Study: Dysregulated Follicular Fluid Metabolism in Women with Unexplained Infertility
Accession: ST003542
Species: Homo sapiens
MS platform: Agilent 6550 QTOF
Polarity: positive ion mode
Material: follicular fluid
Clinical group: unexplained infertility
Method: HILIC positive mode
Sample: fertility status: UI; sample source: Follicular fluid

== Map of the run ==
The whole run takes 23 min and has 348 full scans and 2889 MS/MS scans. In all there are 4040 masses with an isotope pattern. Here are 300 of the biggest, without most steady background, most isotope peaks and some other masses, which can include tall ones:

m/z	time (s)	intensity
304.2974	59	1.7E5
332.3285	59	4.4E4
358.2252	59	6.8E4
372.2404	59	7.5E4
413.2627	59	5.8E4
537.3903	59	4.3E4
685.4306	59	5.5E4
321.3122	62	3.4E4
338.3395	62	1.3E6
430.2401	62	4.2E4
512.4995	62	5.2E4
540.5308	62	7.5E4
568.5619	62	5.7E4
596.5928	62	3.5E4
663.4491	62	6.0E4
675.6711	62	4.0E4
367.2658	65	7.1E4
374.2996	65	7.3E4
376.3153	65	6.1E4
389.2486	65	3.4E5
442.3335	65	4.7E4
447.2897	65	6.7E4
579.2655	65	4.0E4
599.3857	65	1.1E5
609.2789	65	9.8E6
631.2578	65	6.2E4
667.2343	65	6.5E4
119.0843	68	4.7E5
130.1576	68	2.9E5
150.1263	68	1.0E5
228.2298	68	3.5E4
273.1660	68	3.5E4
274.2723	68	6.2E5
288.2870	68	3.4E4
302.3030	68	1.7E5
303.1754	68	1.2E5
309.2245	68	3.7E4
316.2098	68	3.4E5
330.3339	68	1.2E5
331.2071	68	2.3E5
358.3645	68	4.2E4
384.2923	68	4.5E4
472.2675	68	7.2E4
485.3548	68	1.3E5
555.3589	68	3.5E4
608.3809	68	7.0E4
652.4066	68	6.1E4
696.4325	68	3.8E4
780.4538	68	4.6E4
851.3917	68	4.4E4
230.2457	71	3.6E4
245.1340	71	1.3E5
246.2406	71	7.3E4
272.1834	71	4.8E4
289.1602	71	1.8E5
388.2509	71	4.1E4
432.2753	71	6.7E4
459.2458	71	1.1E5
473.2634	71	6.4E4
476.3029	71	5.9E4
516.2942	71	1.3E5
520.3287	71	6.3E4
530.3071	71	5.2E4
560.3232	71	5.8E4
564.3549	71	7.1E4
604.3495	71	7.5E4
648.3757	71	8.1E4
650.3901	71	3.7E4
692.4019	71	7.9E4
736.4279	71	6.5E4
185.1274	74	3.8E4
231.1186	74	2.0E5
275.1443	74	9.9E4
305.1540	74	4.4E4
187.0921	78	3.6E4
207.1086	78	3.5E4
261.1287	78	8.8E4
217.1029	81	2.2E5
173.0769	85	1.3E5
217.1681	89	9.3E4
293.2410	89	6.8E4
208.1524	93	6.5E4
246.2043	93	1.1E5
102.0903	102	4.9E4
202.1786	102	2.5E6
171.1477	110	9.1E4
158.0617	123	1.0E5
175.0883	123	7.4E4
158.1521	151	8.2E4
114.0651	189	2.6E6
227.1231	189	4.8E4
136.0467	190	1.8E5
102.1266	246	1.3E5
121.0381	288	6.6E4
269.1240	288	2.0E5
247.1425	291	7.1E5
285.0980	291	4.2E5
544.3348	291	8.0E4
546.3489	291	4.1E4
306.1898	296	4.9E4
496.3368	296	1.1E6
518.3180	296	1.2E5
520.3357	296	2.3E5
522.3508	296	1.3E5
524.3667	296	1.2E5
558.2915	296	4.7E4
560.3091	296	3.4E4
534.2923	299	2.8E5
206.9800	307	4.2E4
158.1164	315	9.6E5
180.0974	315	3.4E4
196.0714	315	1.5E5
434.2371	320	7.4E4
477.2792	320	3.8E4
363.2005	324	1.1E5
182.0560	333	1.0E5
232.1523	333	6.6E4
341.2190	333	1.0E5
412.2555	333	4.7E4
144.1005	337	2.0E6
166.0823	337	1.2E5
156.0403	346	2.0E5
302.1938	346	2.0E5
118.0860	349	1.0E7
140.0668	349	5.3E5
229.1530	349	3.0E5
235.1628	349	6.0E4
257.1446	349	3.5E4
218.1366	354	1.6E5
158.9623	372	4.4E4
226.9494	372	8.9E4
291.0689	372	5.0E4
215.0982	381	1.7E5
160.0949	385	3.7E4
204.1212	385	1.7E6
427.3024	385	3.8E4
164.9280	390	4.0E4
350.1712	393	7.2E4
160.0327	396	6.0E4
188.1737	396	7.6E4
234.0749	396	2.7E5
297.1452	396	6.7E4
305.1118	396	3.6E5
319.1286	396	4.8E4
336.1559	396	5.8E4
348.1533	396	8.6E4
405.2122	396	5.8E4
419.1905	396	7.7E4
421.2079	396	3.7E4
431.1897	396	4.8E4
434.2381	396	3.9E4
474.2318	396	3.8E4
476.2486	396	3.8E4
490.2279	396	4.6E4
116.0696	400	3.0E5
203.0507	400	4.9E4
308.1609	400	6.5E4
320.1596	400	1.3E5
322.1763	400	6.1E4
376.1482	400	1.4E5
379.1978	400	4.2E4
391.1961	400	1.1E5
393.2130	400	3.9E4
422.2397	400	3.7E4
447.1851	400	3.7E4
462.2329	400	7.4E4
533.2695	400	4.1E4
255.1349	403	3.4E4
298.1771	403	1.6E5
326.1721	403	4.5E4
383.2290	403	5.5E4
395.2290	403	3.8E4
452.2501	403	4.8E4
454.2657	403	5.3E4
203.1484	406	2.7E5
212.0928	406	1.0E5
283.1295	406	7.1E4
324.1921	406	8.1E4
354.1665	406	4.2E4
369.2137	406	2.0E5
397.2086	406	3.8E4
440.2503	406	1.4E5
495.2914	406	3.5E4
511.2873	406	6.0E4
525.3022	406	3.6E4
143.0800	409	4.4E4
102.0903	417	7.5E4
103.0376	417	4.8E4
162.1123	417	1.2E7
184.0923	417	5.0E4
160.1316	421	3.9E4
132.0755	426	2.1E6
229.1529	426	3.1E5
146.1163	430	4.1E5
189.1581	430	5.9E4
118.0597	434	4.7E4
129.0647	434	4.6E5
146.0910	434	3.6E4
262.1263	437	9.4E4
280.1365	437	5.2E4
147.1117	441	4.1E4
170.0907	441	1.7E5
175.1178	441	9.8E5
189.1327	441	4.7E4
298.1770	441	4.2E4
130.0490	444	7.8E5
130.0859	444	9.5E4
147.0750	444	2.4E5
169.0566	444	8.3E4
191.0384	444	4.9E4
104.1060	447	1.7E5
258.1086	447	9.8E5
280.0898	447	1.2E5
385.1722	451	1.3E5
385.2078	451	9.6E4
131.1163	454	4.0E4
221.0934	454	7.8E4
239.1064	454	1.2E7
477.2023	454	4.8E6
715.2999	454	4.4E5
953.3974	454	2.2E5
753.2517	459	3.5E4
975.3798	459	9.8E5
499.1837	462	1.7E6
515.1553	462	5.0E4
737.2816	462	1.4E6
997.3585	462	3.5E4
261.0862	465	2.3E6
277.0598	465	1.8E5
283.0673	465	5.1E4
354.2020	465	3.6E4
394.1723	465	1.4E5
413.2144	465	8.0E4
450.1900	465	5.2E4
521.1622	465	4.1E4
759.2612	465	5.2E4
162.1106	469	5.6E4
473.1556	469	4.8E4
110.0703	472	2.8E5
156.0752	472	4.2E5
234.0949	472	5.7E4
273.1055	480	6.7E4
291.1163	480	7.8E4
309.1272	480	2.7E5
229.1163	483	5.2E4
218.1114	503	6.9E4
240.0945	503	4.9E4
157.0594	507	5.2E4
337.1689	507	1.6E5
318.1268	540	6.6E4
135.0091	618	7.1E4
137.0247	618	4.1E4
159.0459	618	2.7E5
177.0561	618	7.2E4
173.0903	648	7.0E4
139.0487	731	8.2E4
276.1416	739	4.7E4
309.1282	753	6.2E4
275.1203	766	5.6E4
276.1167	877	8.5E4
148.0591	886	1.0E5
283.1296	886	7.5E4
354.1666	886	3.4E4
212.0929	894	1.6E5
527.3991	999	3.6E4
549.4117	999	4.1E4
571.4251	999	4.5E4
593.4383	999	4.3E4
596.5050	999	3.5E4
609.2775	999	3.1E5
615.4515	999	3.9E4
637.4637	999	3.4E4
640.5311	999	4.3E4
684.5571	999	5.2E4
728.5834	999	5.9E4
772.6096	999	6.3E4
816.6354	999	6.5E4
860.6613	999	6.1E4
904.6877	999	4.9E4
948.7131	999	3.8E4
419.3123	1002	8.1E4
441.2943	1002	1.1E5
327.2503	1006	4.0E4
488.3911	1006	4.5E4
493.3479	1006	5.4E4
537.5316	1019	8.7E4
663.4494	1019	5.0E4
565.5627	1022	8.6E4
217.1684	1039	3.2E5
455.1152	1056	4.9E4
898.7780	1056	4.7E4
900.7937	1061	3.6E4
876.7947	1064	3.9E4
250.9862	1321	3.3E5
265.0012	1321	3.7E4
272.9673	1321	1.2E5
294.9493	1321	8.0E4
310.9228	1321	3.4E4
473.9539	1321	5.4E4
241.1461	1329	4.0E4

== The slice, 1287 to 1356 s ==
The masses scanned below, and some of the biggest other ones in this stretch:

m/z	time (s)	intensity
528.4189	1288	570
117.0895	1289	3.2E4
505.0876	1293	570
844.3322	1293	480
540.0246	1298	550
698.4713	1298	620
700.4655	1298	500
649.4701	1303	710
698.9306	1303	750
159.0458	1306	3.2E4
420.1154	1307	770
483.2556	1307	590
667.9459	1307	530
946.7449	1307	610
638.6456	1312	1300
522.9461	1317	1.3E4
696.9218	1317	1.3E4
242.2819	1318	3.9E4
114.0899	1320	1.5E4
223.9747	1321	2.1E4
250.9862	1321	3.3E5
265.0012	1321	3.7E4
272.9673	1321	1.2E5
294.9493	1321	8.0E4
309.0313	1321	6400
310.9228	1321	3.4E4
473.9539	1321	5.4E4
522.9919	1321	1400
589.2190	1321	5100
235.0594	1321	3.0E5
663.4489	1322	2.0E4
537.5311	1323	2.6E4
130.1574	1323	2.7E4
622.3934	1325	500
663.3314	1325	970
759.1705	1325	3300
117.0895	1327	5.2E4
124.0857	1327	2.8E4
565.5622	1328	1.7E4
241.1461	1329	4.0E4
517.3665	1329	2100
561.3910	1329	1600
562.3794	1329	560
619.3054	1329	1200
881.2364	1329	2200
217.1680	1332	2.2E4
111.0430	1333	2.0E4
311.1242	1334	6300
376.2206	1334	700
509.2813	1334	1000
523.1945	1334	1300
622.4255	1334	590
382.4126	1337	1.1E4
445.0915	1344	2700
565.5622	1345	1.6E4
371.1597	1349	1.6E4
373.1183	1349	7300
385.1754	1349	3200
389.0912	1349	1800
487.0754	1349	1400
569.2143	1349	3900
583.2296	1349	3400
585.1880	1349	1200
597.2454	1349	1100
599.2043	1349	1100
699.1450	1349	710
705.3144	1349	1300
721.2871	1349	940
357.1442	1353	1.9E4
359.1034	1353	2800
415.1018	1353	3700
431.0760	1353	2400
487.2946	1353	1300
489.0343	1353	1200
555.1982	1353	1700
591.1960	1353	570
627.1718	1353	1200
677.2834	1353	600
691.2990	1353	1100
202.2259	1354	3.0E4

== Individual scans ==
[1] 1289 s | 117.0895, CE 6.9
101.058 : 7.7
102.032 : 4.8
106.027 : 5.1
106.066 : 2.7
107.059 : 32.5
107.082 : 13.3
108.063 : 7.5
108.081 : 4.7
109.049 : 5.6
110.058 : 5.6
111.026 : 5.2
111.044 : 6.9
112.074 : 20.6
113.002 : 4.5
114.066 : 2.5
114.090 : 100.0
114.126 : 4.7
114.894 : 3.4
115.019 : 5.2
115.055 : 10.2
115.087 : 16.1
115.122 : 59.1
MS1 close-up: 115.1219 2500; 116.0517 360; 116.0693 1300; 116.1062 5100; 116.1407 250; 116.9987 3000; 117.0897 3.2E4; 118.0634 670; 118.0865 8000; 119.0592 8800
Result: No formula scored well. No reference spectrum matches.

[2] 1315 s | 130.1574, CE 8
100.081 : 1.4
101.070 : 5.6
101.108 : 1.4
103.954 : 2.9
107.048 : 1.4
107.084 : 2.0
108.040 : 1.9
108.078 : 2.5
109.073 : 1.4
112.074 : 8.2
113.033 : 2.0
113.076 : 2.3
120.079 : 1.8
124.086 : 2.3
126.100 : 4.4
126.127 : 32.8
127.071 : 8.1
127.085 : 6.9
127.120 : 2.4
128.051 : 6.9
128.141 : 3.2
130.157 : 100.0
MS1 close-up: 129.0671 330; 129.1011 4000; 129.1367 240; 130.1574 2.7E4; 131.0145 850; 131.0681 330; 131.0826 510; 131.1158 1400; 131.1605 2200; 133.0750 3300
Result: No formula scored well. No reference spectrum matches.

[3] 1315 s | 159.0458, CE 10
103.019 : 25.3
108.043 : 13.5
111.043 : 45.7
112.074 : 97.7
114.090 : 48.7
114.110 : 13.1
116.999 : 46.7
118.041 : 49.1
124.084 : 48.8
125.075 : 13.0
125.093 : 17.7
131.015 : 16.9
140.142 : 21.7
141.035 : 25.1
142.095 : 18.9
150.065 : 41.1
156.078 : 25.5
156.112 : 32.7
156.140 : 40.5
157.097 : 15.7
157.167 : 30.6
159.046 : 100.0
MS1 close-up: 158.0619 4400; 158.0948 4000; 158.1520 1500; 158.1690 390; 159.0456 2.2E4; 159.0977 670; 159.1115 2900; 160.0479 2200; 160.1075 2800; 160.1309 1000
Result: Losses from the precursor: H2O to 141.035, C2H4 to 131.015, C3H6 to 116.999, CH4S to 111.043. No formula scored well. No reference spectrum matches.

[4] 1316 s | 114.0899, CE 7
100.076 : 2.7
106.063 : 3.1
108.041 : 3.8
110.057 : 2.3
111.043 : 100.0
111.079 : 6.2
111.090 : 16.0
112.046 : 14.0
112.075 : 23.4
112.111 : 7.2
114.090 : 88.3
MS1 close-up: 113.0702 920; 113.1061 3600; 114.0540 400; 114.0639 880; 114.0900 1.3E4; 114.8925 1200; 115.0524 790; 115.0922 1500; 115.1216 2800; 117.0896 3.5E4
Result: The ion is C6H12NO+. May be an in-source fragment.

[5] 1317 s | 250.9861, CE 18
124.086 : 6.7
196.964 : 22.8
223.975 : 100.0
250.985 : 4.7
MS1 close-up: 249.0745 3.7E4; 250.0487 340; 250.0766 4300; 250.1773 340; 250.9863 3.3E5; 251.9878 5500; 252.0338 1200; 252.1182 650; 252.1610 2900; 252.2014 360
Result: Likely inorganic or metal-containing ion.

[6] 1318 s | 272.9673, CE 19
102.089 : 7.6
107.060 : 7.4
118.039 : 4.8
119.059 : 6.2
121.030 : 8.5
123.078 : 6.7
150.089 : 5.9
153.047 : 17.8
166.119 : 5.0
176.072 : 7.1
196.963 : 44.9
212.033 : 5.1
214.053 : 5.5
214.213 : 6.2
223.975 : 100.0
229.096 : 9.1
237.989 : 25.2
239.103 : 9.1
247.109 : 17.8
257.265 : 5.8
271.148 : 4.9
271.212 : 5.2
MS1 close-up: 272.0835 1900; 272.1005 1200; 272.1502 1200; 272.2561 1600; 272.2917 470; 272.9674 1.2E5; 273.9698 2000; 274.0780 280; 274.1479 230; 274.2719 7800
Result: No formula scored well. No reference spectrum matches.

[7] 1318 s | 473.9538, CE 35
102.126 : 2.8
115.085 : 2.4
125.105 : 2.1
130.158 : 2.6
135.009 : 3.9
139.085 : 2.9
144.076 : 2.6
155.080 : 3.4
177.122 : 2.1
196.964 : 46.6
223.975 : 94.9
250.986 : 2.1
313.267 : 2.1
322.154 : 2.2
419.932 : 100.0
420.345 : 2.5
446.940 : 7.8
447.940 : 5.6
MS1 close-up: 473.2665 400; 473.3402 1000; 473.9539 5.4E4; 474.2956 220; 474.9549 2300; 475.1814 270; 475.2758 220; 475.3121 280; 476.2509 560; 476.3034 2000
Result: Likely inorganic or metal-containing ion.

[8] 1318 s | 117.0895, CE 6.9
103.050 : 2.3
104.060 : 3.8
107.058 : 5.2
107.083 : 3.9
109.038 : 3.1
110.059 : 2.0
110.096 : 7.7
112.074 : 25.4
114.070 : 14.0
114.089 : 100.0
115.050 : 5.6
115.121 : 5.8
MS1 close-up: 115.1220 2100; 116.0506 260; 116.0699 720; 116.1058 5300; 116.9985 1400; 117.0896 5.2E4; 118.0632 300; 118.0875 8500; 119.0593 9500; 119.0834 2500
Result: No formula scored well. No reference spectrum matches.

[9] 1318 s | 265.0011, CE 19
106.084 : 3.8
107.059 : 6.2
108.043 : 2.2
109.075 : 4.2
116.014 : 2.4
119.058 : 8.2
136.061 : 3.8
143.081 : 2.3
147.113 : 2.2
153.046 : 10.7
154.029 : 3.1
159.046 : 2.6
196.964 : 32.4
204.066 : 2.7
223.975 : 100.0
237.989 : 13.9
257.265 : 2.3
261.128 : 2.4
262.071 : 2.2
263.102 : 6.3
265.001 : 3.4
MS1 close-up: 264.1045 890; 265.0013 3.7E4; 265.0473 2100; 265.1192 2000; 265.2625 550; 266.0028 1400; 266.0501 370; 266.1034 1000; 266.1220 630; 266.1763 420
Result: Losses from the precursor: HCN to 237.989. No formula scored well. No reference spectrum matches.

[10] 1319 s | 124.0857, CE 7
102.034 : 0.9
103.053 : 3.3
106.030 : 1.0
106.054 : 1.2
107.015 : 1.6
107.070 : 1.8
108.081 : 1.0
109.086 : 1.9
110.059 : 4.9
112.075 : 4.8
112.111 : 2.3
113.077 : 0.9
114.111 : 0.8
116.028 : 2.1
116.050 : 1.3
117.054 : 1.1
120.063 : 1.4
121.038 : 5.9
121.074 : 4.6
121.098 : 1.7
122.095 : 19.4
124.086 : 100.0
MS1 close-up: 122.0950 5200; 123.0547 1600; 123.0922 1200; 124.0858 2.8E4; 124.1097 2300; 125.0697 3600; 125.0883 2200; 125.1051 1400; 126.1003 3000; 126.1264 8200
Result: Ion formula probably C6H10N3+. This ion alone may not settle the call.

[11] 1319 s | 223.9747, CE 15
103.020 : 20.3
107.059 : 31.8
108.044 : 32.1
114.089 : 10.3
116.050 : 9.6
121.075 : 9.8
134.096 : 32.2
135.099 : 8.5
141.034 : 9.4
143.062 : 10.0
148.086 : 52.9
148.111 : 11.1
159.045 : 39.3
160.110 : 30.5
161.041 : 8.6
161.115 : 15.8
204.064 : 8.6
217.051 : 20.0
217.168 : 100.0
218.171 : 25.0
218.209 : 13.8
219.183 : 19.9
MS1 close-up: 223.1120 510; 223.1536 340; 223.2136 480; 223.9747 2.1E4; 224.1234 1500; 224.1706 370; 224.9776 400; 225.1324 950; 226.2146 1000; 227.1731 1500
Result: No formula scored well. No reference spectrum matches.

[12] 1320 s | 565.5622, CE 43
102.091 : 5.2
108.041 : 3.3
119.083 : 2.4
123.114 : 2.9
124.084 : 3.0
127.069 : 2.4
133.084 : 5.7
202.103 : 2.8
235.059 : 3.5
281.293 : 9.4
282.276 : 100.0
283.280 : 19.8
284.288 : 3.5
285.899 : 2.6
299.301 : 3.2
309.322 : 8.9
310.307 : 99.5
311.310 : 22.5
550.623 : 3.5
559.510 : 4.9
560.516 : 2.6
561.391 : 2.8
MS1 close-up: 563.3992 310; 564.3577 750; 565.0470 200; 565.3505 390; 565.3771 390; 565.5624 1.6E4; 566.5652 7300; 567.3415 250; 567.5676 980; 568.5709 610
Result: Tentatively N-[2-(hexadecanoylamino)ethyl]octadecanamide, CCCCCCCCCCCCCCCCCC(=O)NCCNC(=O)CCCCCCCCCCCCCCC or a related isomer (C36H72N2O2, [M+H]+).
Peaks: 310.307: C20H40NO+; 309.322: C20H41N2+; 282.276: C18H36NO+; 281.293: C18H37N2+; 102.091: C5H12NO+

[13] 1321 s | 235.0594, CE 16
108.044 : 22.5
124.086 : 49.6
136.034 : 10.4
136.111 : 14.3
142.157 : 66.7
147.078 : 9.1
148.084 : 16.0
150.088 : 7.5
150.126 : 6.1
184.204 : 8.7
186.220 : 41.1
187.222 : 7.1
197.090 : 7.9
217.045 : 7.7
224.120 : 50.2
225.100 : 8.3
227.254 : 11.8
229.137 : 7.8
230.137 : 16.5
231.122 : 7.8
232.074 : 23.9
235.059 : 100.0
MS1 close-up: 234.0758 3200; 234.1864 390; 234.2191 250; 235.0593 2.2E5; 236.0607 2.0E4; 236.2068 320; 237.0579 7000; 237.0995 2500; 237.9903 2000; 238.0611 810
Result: No formula scored well. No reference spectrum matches.

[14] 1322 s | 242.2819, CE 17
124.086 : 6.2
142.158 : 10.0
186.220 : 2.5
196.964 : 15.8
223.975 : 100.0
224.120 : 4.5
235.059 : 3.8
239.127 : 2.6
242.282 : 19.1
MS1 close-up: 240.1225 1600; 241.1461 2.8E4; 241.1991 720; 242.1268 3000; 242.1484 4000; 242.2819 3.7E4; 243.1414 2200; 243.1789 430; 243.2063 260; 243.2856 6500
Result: The ion is C16H36N+. This scan alone may not settle the call. Much of the strong signal is not assigned to this ion.

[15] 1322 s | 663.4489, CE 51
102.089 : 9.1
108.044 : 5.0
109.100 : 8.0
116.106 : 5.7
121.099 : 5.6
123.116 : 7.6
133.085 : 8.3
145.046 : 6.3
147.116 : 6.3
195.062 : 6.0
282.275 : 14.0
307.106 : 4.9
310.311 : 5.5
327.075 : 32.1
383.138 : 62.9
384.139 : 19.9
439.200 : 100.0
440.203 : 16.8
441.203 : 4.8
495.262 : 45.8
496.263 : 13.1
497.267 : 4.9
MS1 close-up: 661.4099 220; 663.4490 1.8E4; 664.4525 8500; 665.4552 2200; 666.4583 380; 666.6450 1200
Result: Tentatively Tris(2,4-di-tert-butylphenyl)phosphate, CC(C)(C)c1ccc(OP(=O)(Oc2ccc(C(C)(C)C)cc2C(C)(C)C)Oc2ccc(C(C)(C)C)cc2C(C)(C)C)c(C(C)(C)C)c1 or a related isomer (C42H63O4P, [M+H]+).
Structure candidates for C42H63O4P [M+H]+, most likely first: 0.39 Tris(2,4-di-tert-butylphenyl)phosphate, CC(C)(C)c1ccc(OP(=O)(Oc2ccc(C(C)(C)C)cc2C(C)(C)C)Oc2ccc(C(C)(C)C)cc2C(C)(C)C)c(C(C)(C)C)c1; 0.61 something else
Peaks: 495.262: C30H40O4P+; 439.200: C26H32O4P+; 383.138: C22H24O4P+; 327.075: C18H16O4P+; 307.106: C16H20O4P+; 147.116: C11H15+; 123.116: C9H15+; 109.100: C8H13+

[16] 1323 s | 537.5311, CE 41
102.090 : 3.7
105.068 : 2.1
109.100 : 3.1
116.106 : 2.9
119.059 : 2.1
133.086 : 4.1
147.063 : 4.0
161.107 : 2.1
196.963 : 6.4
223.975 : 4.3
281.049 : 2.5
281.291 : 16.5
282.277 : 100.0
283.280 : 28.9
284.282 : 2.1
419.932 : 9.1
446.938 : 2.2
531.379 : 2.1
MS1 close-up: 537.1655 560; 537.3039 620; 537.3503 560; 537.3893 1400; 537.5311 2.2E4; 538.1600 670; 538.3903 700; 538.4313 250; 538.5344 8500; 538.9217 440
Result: Tentatively N-[2-(hexadecanoylamino)ethyl]hexadecanamide, CCCCCCCCCCCCCCCC(=O)NCCNC(=O)CCCCCCCCCCCCCCC or a related isomer (C34H68N2O2, [M+H]+). This scan alone may not settle the call.
Peaks: 282.277: C18H36NO+; 281.291: C18H37N2+

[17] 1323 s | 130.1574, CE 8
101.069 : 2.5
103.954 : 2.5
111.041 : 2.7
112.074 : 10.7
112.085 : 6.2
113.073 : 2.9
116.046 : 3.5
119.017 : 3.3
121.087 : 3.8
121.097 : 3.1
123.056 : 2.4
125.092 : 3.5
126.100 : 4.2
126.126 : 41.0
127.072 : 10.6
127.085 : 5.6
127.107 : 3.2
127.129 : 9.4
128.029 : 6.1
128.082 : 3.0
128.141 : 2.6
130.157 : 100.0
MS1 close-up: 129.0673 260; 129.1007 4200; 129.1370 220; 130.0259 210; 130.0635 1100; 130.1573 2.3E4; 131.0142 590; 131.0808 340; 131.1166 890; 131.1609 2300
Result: Low-mass fragments fit 128.141 C8H18N+. No formula scored well. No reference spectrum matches.

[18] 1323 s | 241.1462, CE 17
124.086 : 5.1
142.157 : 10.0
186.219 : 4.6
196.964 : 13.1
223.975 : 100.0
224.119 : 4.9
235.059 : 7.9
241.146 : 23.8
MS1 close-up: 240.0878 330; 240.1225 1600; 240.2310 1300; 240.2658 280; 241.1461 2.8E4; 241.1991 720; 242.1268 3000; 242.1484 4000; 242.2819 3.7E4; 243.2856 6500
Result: Low-mass fragments fit 124.086 C6H10N3+. No formula scored well. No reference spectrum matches.

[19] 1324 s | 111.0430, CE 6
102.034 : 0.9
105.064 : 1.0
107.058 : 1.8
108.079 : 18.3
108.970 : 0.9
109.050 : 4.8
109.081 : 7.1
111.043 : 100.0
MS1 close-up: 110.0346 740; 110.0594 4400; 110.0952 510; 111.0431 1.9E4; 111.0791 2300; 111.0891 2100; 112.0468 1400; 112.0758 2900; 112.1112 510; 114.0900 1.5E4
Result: No formula scored well. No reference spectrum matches.

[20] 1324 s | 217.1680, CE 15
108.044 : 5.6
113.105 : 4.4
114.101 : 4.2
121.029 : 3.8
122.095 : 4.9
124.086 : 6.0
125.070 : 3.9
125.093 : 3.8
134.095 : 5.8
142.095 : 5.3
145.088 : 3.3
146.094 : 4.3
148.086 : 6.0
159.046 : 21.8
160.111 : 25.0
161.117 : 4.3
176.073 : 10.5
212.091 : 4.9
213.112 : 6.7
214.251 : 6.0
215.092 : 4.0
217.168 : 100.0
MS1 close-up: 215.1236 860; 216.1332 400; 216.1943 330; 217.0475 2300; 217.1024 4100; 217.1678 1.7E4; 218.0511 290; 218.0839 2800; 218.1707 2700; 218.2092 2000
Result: Low-mass fragments fit 160.111 C11H14N+, 134.095 C9H12N+, 122.095 C8H12N+. No formula scored well. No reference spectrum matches.

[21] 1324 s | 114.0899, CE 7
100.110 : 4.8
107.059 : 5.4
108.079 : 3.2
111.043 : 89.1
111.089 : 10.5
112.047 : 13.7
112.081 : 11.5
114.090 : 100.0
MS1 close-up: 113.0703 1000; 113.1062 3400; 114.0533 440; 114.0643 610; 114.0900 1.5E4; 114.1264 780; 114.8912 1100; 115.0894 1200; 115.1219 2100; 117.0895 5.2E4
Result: Ion formula probably C6H12NO+. May be an in-source fragment.

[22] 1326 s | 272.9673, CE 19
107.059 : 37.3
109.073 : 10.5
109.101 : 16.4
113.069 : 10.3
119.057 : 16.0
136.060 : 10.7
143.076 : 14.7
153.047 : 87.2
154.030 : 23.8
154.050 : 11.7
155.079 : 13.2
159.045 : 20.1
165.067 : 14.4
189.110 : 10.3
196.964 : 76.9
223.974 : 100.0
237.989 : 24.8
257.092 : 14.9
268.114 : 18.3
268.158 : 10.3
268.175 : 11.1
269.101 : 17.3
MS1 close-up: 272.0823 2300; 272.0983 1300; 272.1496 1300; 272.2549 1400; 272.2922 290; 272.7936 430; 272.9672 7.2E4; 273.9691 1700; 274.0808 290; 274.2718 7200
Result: No formula scored well. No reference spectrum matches.

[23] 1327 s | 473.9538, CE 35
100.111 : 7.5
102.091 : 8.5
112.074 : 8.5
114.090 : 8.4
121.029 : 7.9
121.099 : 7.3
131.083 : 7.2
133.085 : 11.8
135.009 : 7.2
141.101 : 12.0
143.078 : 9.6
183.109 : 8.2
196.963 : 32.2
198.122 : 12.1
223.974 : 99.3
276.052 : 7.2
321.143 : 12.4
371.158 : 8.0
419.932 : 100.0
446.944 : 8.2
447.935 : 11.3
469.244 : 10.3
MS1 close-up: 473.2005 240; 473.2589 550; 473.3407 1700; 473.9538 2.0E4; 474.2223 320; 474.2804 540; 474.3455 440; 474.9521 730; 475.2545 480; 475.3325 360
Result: Likely inorganic or metal-containing ion. This scan alone may not settle the call.

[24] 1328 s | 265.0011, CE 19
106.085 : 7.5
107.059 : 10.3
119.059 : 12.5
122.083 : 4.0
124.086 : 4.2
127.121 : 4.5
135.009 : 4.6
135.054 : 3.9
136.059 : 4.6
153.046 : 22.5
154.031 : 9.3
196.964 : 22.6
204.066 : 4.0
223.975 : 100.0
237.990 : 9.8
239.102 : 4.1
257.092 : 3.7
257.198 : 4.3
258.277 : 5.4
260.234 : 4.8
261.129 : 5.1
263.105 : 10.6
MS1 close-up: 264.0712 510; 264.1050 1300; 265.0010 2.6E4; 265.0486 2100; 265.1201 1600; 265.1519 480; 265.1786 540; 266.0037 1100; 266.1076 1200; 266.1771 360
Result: No formula scored well. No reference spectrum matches.

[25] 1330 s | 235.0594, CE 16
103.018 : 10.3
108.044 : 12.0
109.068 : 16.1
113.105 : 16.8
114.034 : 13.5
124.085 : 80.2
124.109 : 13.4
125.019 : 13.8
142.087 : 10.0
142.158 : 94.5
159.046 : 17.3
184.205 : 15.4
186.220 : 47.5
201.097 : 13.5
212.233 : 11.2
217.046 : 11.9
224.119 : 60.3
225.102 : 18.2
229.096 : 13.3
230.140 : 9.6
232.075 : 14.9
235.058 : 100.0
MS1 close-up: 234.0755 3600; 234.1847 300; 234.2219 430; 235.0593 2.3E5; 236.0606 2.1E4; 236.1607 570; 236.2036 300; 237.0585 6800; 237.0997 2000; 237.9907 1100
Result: Losses from the precursor: C5H8O4 to 103.018. No formula scored well. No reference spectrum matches.

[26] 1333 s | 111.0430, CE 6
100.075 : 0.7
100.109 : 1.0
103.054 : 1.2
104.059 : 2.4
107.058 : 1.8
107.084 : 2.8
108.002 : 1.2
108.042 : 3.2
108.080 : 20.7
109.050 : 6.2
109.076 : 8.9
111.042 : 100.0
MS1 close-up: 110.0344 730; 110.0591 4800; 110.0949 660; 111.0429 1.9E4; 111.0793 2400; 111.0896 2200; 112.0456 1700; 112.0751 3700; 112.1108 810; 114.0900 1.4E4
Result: No formula scored well. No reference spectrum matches.

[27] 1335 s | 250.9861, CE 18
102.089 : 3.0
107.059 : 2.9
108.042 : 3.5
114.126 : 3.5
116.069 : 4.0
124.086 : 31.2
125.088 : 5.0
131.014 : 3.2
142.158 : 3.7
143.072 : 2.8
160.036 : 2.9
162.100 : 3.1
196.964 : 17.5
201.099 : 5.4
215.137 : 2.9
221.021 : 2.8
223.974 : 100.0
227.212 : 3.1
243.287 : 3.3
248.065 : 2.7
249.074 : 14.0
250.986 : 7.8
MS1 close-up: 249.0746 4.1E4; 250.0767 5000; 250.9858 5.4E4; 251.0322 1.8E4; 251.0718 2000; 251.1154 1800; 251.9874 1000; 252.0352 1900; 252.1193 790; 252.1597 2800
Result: Likely inorganic or metal-containing ion.

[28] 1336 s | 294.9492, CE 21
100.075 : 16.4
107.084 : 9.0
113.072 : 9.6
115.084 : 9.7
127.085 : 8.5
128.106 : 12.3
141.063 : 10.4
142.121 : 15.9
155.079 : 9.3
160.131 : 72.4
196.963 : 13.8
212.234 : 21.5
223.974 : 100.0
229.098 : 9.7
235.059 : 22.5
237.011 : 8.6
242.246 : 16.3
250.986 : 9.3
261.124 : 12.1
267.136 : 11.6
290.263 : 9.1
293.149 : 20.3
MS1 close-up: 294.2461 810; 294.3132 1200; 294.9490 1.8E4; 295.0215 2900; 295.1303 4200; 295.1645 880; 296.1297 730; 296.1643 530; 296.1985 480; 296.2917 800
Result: No formula scored well. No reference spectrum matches.

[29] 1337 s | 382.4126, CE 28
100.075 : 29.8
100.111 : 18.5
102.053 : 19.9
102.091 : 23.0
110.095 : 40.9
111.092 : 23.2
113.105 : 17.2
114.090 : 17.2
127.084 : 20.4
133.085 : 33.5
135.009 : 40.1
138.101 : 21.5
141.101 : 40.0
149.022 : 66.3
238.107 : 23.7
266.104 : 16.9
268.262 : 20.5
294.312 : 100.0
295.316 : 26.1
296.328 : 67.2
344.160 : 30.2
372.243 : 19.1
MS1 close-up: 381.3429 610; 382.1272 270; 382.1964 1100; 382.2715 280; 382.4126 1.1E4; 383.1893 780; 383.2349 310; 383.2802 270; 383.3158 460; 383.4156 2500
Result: Low-mass fragments fit 138.101 C7H12N3+, 133.085 C6H13O3+, 110.095 C7H12N+, 100.111 C6H14N+, 100.075 C5H10NO+. Often a marker: 133.085 (polyethylene glycol unit); isomers are possible. No formula scored well. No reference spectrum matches.

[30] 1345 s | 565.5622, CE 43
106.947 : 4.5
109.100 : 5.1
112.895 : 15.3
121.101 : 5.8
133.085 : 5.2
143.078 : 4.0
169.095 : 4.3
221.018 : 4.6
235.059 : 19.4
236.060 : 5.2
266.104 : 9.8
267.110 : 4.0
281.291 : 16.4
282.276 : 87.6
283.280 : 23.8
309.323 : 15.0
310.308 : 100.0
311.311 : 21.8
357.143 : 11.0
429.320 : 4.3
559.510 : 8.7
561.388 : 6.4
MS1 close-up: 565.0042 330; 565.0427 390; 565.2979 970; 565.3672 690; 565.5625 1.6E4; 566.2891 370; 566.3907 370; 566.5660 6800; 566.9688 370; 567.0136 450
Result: Tentatively N-[2-(hexadecanoylamino)ethyl]octadecanamide, CCCCCCCCCCCCCCCCCC(=O)NCCNC(=O)CCCCCCCCCCCCCCC or a related isomer (C36H72N2O2, [M+H]+).
Peaks: 310.308: C20H40NO+; 309.323: C20H41N2+; 282.276: C18H36NO+; 281.291: C18H37N2+; 109.100: C8H13+

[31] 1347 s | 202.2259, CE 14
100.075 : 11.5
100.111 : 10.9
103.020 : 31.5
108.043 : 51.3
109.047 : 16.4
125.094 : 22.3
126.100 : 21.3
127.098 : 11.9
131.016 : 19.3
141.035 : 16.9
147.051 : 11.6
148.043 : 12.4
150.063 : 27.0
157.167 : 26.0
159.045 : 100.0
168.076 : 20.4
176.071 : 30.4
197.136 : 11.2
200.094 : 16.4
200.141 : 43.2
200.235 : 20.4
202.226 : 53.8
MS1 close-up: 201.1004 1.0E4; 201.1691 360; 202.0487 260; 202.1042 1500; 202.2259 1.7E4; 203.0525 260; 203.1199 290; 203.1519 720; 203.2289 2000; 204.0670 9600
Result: Low-mass fragments fit 100.111 C6H14N+. No formula scored well. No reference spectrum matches.

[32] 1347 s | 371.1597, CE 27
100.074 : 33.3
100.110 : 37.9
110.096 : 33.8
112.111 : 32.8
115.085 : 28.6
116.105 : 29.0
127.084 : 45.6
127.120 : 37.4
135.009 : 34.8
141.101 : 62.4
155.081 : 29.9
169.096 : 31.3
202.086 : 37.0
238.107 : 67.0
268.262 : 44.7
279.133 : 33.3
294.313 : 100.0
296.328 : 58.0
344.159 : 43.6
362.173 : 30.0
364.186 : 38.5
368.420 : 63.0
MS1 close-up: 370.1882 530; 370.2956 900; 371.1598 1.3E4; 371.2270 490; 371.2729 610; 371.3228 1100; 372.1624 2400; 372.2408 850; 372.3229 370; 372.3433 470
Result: Low-mass fragments fit 115.085 C5H11N2O+, 112.111 C7H14N+, 110.096 C7H12N+. No formula scored well. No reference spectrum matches.

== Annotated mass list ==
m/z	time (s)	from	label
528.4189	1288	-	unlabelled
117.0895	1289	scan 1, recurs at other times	unlabelled (perhaps background, or a peak's tail)
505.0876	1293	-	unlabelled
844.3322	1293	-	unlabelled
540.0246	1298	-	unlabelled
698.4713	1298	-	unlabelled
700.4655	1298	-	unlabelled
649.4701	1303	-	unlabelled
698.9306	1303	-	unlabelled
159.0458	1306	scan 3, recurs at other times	unlabelled (perhaps background, or a peak's tail)
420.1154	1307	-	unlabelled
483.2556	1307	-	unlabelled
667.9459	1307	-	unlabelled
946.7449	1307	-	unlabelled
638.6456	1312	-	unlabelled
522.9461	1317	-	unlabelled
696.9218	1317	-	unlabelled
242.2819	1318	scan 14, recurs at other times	probably C16H36N+ (the spectrum may be mixed) (perhaps background, or a peak's tail)
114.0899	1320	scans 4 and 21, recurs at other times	probably C6H12NO+ (perhaps background, or a peak's tail)
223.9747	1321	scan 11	unlabelled
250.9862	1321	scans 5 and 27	probably an inorganic or metal-containing ion
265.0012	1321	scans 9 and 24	unlabelled
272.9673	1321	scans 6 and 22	unlabelled
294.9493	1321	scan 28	unlabelled
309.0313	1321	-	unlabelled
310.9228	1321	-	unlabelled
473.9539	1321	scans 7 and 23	probably an inorganic or metal-containing ion
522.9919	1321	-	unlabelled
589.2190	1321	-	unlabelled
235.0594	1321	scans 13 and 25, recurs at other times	unlabelled (perhaps background, or a peak's tail)
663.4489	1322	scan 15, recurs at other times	tentatively Tris(2,4-di-tert-butylphenyl)phosphate or an isomer, C42H63O4P [M+H]+, usually a lab contaminant (perhaps background, or a peak's tail)
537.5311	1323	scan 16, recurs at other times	tentatively N-[2-(hexadecanoylamino)ethyl]hexadecanamide or an isomer, C34H68N2O2 [M+H]+, usually a lab contaminant (perhaps background, or a peak's tail)
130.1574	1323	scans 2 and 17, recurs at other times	unlabelled (perhaps background, or a peak's tail)
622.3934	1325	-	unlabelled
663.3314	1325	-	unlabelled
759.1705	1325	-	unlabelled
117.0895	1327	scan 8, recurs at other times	unlabelled (perhaps background, or a peak's tail)
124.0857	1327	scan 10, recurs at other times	tentatively C6H10N3+ (perhaps background, or a peak's tail)
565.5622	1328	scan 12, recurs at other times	tentatively N-[2-(hexadecanoylamino)ethyl]octadecanamide or an isomer, C36H72N2O2 [M+H]+, usually a lab contaminant (perhaps background, or a peak's tail)
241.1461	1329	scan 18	unlabelled
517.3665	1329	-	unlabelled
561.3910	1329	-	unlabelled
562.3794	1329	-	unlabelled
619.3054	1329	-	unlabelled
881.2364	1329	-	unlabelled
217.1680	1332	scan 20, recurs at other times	unlabelled (perhaps background, or a peak's tail)
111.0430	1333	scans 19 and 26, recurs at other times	unlabelled (perhaps background, or a peak's tail)
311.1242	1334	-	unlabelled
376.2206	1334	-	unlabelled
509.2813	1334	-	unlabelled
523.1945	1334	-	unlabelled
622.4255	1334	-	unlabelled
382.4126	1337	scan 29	unlabelled
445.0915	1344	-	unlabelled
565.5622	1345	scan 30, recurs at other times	tentatively N-[2-(hexadecanoylamino)ethyl]octadecanamide or an isomer, C36H72N2O2 [M+H]+, usually a lab contaminant (perhaps background, or a peak's tail)
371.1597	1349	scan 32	unlabelled
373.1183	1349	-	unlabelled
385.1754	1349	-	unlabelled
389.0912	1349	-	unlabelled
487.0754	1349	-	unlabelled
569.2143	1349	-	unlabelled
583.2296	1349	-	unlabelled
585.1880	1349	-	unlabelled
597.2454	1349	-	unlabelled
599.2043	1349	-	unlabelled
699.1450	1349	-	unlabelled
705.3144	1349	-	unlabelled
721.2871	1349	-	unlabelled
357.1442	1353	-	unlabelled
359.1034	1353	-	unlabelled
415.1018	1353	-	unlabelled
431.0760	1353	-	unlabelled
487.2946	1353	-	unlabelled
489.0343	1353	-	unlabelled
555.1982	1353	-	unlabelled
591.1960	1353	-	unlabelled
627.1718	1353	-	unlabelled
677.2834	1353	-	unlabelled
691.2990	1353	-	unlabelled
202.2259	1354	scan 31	unlabelled